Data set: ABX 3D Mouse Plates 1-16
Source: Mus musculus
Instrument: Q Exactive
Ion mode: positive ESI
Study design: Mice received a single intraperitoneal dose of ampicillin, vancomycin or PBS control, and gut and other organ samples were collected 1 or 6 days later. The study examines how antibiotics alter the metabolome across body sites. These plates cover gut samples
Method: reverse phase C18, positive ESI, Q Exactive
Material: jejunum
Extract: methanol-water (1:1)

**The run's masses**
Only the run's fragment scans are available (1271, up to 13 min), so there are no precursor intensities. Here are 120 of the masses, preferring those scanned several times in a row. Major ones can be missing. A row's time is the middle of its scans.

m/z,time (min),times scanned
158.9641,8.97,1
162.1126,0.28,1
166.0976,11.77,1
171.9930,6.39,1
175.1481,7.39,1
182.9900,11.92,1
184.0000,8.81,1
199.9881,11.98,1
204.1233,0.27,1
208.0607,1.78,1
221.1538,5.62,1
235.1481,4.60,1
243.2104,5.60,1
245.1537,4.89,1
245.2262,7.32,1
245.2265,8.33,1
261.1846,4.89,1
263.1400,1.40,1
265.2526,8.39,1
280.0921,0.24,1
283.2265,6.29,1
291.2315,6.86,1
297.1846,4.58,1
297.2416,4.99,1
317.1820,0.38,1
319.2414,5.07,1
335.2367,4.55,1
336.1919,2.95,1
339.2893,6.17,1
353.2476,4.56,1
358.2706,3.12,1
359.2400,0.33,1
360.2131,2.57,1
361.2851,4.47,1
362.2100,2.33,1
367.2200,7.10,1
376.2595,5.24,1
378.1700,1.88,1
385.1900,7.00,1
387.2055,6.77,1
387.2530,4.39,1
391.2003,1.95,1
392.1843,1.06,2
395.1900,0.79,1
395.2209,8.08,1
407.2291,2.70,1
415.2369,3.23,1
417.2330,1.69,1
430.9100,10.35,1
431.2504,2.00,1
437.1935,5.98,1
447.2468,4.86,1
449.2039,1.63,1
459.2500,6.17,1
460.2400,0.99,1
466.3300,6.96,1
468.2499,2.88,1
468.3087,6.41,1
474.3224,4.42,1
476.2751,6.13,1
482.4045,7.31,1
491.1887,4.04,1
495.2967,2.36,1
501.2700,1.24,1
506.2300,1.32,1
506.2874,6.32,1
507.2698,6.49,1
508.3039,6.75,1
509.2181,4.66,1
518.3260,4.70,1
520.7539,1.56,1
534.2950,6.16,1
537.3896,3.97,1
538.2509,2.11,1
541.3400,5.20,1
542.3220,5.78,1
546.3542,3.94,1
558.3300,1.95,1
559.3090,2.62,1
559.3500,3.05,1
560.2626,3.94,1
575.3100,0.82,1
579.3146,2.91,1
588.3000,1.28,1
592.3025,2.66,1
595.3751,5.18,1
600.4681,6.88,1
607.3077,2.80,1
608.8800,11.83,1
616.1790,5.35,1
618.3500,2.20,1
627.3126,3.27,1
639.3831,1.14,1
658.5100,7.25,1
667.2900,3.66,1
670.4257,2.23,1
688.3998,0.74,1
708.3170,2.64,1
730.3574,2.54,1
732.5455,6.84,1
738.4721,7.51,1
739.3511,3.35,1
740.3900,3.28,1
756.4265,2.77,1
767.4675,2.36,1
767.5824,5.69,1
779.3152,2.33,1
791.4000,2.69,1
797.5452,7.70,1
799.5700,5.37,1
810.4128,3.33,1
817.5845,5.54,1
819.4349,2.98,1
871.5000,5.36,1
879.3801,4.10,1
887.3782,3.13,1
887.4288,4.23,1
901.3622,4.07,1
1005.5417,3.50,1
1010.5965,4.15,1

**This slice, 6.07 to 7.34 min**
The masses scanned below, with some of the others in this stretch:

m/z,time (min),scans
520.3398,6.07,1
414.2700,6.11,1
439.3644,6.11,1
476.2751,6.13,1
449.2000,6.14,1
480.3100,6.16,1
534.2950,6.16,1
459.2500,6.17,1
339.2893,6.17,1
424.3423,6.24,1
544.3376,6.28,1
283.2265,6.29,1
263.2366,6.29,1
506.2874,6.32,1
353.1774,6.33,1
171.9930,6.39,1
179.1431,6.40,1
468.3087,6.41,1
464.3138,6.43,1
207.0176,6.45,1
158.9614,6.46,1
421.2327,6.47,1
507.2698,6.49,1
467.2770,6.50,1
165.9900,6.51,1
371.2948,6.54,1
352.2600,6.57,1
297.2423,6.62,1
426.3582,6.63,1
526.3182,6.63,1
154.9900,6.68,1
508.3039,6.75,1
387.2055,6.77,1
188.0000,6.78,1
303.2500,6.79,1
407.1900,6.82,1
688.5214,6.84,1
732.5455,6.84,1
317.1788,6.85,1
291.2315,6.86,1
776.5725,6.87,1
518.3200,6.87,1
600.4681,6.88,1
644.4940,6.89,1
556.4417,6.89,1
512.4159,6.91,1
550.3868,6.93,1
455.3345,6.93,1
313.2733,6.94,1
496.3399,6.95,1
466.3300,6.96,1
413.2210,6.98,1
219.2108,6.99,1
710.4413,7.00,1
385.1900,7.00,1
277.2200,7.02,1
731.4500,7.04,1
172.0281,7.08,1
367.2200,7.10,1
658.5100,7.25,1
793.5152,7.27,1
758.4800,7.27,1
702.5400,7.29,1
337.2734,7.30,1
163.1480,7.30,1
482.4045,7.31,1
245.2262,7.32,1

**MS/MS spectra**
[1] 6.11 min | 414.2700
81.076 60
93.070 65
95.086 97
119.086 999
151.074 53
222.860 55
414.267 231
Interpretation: Fragments with one fitting formula: 119.086 C9H11+, 95.086 C7H11+, 93.070 C7H9+. Candidate ion formulas, none certain: C18H40NO9+, score 0.44.

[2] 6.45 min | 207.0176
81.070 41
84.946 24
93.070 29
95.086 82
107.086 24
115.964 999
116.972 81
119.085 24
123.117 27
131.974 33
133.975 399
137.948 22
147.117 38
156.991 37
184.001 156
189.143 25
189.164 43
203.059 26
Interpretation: Likely inorganic or metal-containing ion.

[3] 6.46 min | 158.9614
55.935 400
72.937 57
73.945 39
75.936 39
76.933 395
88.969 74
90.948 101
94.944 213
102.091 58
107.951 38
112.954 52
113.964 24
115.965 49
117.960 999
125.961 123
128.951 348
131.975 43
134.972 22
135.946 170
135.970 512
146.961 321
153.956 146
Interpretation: Likely salt cluster ion.

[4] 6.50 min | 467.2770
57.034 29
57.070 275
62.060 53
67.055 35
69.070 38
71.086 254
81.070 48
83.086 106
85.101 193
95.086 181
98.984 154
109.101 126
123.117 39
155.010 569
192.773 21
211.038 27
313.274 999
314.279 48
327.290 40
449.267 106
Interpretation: Ion formula probably C22H44O8P+.
Peak formulas, by exact mass:
m/z 449.267 C22H42O7P+ (H2O lost)
m/z 313.274 C19H37O3+
m/z 155.010 C3H8O5P+
m/z 109.101 C8H13+
m/z 98.984 H4O4P+
m/z 95.086 C7H11+
m/z 85.101 C6H13+
m/z 83.086 C6H11+
m/z 81.070 C6H9+
m/z 71.086 C5H11+
m/z 57.070 C4H9+

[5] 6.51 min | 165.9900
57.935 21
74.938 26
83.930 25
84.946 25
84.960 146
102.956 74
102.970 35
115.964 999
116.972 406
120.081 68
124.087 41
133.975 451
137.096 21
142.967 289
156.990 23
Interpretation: Likely inorganic or metal-containing ion.

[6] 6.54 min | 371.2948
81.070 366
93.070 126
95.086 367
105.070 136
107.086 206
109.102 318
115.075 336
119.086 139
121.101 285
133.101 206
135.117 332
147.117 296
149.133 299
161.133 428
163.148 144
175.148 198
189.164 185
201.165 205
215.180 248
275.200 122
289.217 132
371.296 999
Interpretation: Likely Methyl Deoxycholate, COC(=O)CCC(C)C1CCC2C3CCC4CC(O)CCC4(C)C3CC(O)C12C or a close isomer (C25H42O4, [M+H-2H2O]+).
Peak formulas, by exact mass:
m/z 371.296 C25H39O2+ precursor
m/z 289.217 C19H29O2+ (C6H10 lost)
m/z 275.200 C18H27O2+ (C7H12 lost)
m/z 215.180 C16H23+
m/z 201.165 C15H21+
m/z 189.164 C14H21+
m/z 175.148 C13H19+
m/z 163.148 C12H19+
m/z 161.133 C12H17+
m/z 149.133 C11H17+
m/z 147.117 C11H15+
m/z 135.117 C10H15+
m/z 133.101 C10H13+
m/z 121.101 C9H13+
m/z 119.086 C9H11+
m/z 115.075 C6H11O2+
m/z 109.102 C8H13+
m/z 107.086 C8H11+
m/z 105.070 C8H9+
m/z 95.086 C7H11+
m/z 93.070 C7H9+
m/z 81.070 C6H9+
Ranked candidates:
Methyl Deoxycholate, COC(=O)CCC(C)C1CCC2C3CCC4CC(O)CCC4(C)C3CC(O)C12C as [M+H-2H2O]+ (0.48)
COC(=O)CCC(C)C1CCC2C3C(O)CC4CC(O)CCC4(C)C3CCC12C as [M+H-2H2O]+ (0.06)
COC(=O)CCC(C)C1CCC2C3CCC4C=CCCC4(C)C3CC(O)C12C as [M+H-H2O]+ (0.05)
COC(=O)CCC(C)C1CCC2C3CCC4CC(O)CCC4(C)C3C(O)CC12C as [M+H-2H2O]+ (0.05)
CC(CCC(=O)O)C1(C)CCC2C3C(O)CC4CC(O)CCC4(C)C3CCC21C as [M+H-2H2O]+ (0.03)
other (0.33)

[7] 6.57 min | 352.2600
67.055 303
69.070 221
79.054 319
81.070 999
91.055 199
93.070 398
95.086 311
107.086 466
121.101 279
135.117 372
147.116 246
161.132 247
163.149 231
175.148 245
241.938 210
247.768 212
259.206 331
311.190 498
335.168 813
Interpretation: Fragments with one fitting formula: 163.149 C12H19+, 161.132 C12H17+, 147.116 C11H15+, 135.117 C10H15+, 121.101 C9H13+, 107.086 C8H11+, 95.086 C7H11+, 93.070 C7H9+, 91.055 C7H7+, 81.070 C6H9+, 79.054 C6H7+, 69.070 C5H9+, 67.055 C5H7+.

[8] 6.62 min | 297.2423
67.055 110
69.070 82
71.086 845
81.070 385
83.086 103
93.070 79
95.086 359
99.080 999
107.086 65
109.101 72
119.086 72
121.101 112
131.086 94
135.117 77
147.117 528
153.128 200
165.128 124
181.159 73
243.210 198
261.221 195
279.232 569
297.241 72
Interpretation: A weak lead: FA 18:2;O, C18H32O3, [M+H]+.
Peak formulas, by exact mass:
m/z 297.241 C18H33O3+ precursor
m/z 279.232 C18H31O2+ (H2O lost)
m/z 261.221 C18H29O+ (2 H2O lost)
m/z 243.210 C18H27+ (3 H2O lost)
m/z 181.159 C12H21O+
m/z 165.128 C11H17O+
m/z 153.128 C10H17O+
m/z 147.117 C11H15+
m/z 135.117 C10H15+
m/z 131.086 C10H11+
m/z 121.101 C9H13+
m/z 119.086 C9H11+
m/z 109.101 C8H13+
m/z 107.086 C8H11+
m/z 99.080 C6H11O+
m/z 95.086 C7H11+
m/z 93.070 C7H9+
m/z 83.086 C6H11+
m/z 81.070 C6H9+
m/z 71.086 C5H11+
m/z 69.070 C5H9+
m/z 67.055 C5H7+

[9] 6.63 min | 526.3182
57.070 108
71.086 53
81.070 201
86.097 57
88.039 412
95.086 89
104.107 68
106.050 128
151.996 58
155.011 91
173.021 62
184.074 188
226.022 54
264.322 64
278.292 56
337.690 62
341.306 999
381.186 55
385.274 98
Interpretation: Fragments with one fitting formula: 106.050 C3H8NO3+, 104.107 C5H14NO+, 95.086 C7H11+, 88.039 C3H6NO2+, 86.097 C5H12N+, 81.070 C6H9+, 71.086 C5H11+, 57.070 C4H9+.

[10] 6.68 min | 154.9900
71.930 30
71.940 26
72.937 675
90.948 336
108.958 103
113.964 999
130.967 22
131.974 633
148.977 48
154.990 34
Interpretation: Likely inorganic or metal-containing ion.

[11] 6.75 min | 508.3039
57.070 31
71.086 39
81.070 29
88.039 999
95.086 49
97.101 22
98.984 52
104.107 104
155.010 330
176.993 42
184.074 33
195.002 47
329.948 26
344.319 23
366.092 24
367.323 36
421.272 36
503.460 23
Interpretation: Ion formula probably C24H47NO8P+.
Peak formulas, by exact mass:
m/z 155.010 C3H8O5P+
m/z 104.107 C5H14NO+
m/z 98.984 H4O4P+
m/z 95.086 C7H11+
m/z 88.039 C3H6NO2+

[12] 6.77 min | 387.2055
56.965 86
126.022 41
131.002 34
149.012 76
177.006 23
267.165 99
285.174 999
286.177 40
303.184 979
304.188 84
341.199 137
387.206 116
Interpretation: Candidate ion formulas, none certain: C16H37O6P2+, score 0.25.

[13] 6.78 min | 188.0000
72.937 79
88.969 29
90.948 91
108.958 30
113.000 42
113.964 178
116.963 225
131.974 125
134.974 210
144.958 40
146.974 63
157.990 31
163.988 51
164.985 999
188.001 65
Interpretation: Likely inorganic or metal-containing ion.

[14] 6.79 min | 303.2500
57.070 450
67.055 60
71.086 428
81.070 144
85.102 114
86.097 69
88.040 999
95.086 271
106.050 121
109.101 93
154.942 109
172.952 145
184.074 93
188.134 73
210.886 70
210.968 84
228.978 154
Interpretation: Fragments with one fitting formula: 95.086 C7H11+, 88.040 C3H6NO2+, 86.097 C5H12N+, 85.102 C6H13+, 81.070 C6H9+, 71.086 C5H11+, 67.055 C5H7+, 57.070 C4H9+.

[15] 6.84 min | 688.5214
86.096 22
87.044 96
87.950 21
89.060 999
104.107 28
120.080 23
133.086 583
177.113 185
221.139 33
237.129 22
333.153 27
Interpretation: Likely formula C34H70O12 ([M+NH4]+, ion C34H74NO12+).
Peak formulas, by exact mass:
m/z 177.113 C8H17O4+
m/z 133.086 C6H13O3+
m/z 89.060 C4H9O2+
m/z 87.044 C4H7O2+
Ranked candidates for C34H70O12 [M+NH4]+:
CCCCCCCCCCCCOCCOCCOCCOCCOCCOCCOCCOCCOCCOCCOCCO (0.36)
CCCCCCCCCCC(C)OCCOCCOCCOCCOCCOCCOCCOCCOCCOCCOCCO (in silico) (0.04)
other (0.60)

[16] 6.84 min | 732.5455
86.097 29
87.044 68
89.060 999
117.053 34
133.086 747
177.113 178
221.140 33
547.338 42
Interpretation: Tentatively CCCCCCCCCCCCOCCOCCOCCOCCOCCOCCOCCOCCOCCOCCOCCOCCO or a related isomer (C36H74O13, [M+NH4]+).
Peak formulas, by exact mass:
m/z 177.113 C8H17O4+
m/z 133.086 C6H13O3+
m/z 89.060 C4H9O2+
m/z 87.044 C4H7O2+

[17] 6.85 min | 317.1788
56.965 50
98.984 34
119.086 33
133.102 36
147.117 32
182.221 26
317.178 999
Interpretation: Ion formula probably C17H25N4S+. This scan alone may not settle the call.

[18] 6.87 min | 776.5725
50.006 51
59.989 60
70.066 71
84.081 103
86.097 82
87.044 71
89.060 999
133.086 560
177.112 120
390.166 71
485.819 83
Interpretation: Ion formula probably C38H82NO14+.
Peak formulas, by exact mass:
m/z 177.112 C8H17O4+
m/z 133.086 C6H13O3+
m/z 89.060 C4H9O2+
m/z 87.044 C4H7O2+
Ranked candidates for C38H78O14 [M+NH4]+:
CCCCCCCCCCCCOCCOCCOCCOCCOCCOCCOCCOCCOCCOCCOCCOCCOCCO (0.46)
other (0.54)

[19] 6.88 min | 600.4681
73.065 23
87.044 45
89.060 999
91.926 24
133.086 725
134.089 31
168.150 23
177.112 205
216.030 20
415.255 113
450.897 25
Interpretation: Likely Polidocanol, CCCCCCCCCCCCOCCOCCOCCOCCOCCOCCOCCOCCOCCO or a close isomer (C30H62O10, [M+NH4]+).
Peak formulas, by exact mass:
m/z 415.255 C18H39O10+
m/z 177.112 C8H17O4+
m/z 133.086 C6H13O3+
m/z 89.060 C4H9O2+
m/z 87.044 C4H7O2+

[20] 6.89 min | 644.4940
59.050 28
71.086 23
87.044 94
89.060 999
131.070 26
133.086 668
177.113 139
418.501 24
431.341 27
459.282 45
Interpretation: Likely formula C32H66O11 ([M+NH4]+, ion C32H70NO11+). Likely class: Organooxygen compounds.
Peak formulas, by exact mass:
m/z 177.113 C8H17O4+
m/z 133.086 C6H13O3+
m/z 89.060 C4H9O2+
m/z 87.044 C4H7O2+
Ranked candidates for C32H66O11 [M+NH4]+:
CCCCCCCCCCCCOCCOCCOCCOCCOCCOCCOCCOCCOCCOCCO (0.37)
CC(C)CC(C)CC(CC(C)C)OCCOCCOCCOCCOCCOCCOCCOCCOCCOCCO (0.06)
CCCCCCCCCCC(C)OCCOCCOCCOCCOCCOCCOCCOCCOCCOCCO (in silico) (0.04)
other (0.53)

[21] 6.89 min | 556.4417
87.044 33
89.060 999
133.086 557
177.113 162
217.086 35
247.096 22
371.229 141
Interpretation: Likely Octaethylene glycol monododecyl ether, CCCCCCCCCCCCOCCOCCOCCOCCOCCOCCOCCOCCO or a close isomer (C28H58O9, [M+NH4]+).
Peak formulas, by exact mass:
m/z 371.229 C16H35O9+
m/z 177.113 C8H17O4+
m/z 133.086 C6H13O3+
m/z 89.060 C4H9O2+

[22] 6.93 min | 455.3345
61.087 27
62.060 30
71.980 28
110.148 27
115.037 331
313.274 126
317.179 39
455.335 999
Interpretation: Likely formula C24H48O6 ([M+Na]+, ion C24H48NaO6+).
Peak formulas, by exact mass:
m/z 455.335 C24H48NaO6+ precursor
m/z 313.274 C19H37O3+
m/z 115.037 C3H8NaO3+

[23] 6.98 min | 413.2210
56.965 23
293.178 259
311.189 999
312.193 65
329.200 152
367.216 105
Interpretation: Precursor loses CH2O2 to 367.216. Candidate ion formulas, none certain: C19H33N4O4S+, score 0.17.

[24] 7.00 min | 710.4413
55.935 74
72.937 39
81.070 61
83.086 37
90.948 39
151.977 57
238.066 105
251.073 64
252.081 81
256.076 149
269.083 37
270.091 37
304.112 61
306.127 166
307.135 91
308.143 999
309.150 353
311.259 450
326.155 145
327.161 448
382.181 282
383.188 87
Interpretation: Fragments with one fitting formula: 81.070 C6H9+. Candidate ion formulas, none certain: C45H60NO6+, score 0.36.

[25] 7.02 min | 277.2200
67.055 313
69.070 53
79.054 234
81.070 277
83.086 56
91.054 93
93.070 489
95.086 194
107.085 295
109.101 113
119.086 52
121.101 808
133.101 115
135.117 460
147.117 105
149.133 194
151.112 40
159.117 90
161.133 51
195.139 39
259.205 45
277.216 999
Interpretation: Fragments with one fitting formula: 69.070 C5H9+, 67.055 C5H7+.

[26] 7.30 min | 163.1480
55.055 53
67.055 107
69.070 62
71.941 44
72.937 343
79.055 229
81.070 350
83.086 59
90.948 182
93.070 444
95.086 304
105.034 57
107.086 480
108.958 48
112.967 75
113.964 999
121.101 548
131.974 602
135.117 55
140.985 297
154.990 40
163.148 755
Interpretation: The ion is C12H19+.
Peak formulas, by exact mass:
m/z 163.148 C12H19+ precursor
m/z 135.117 C10H15+ (C2H4 lost)
m/z 121.101 C9H13+ (C3H6 lost)
m/z 107.086 C8H11+ (C4H8 lost)
m/z 95.086 C7H11+ (C5H8 lost)
m/z 93.070 C7H9+ (C5H10 lost)
m/z 83.086 C6H11+ (C6H8 lost)
m/z 81.070 C6H9+ (C6H10 lost)
m/z 79.055 C6H7+ (C6H12 lost)
m/z 69.070 C5H9+ (C7H10 lost)
m/z 67.055 C5H7+ (C7H12 lost)
m/z 55.055 C4H7+

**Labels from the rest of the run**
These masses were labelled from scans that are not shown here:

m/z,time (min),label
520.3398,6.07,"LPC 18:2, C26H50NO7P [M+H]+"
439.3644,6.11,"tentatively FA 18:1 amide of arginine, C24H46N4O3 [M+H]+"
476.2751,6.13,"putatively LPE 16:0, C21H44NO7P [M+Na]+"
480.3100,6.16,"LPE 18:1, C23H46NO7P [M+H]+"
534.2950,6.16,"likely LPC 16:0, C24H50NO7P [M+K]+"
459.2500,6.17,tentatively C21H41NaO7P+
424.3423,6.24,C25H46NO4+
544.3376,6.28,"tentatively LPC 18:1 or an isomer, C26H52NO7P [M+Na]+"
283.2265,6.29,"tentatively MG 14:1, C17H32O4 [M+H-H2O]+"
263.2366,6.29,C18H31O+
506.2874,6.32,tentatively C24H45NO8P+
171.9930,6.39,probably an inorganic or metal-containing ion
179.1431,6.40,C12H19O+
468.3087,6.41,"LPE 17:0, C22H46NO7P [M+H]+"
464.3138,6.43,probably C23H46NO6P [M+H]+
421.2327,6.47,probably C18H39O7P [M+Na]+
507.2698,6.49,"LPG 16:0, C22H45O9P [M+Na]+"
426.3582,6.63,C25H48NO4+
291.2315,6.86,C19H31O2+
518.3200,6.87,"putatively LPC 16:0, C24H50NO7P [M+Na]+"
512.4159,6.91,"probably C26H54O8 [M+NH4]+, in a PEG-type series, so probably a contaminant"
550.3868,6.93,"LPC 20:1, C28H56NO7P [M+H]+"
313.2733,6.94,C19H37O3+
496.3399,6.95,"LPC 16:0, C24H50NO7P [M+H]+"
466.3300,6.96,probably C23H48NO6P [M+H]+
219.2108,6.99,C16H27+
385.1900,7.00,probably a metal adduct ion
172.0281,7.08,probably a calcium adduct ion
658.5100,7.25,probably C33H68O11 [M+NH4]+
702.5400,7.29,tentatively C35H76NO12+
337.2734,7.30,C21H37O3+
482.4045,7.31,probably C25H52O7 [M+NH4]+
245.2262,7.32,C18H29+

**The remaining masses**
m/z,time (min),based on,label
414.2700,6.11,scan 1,unknown
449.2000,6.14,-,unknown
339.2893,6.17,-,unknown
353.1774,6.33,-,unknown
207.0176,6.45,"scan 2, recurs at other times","probably an inorganic or metal-containing ion (perhaps background, or a peak's tail)"
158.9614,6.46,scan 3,probably a salt cluster ion
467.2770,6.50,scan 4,tentatively C22H44O8P+
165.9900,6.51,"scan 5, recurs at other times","probably an inorganic or metal-containing ion (perhaps background, or a peak's tail)"
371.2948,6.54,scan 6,"likely Methyl Deoxycholate or an isomer, C25H42O4 [M+H-2H2O]+"
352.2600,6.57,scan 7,unknown
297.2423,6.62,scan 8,"tentatively FA 18:2;O, C18H32O3 [M+H]+"
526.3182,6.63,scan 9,unknown
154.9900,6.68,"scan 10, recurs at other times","probably an inorganic or metal-containing ion (perhaps background, or a peak's tail)"
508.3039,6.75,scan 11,tentatively C24H47NO8P+
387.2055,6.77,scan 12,unknown
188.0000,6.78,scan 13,probably an inorganic or metal-containing ion
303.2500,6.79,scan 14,unknown
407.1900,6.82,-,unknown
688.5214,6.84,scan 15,"probably C34H70O12 [M+NH4]+, in a PEG-type series, so probably a contaminant"
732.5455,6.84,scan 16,"tentatively CCCCCCCCCCCCOCCOCCOCCOCCOCCOCCOCCOCCOCCOCCOCCOCCO or an isomer, C36H74O13 [M+NH4]+, usually a lab contaminant"
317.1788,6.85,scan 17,tentatively C17H25N4S+
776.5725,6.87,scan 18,"tentatively C38H82NO14+, in a PEG-type series, so probably a contaminant"
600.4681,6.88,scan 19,"likely Polidocanol or an isomer, C30H62O10 [M+NH4]+, usually a lab contaminant"
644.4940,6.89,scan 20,"probably C32H66O11 [M+NH4]+, in a PEG-type series, so probably a contaminant"
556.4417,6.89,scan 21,"likely Octaethylene glycol monododecyl ether or an isomer, C28H58O9 [M+NH4]+, usually a lab contaminant"
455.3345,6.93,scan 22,probably C24H48O6 [M+Na]+
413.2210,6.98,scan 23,unknown
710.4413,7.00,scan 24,unknown
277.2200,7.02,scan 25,unknown
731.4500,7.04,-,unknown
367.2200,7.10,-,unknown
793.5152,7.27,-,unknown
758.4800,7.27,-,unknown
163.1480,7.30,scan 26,C12H19+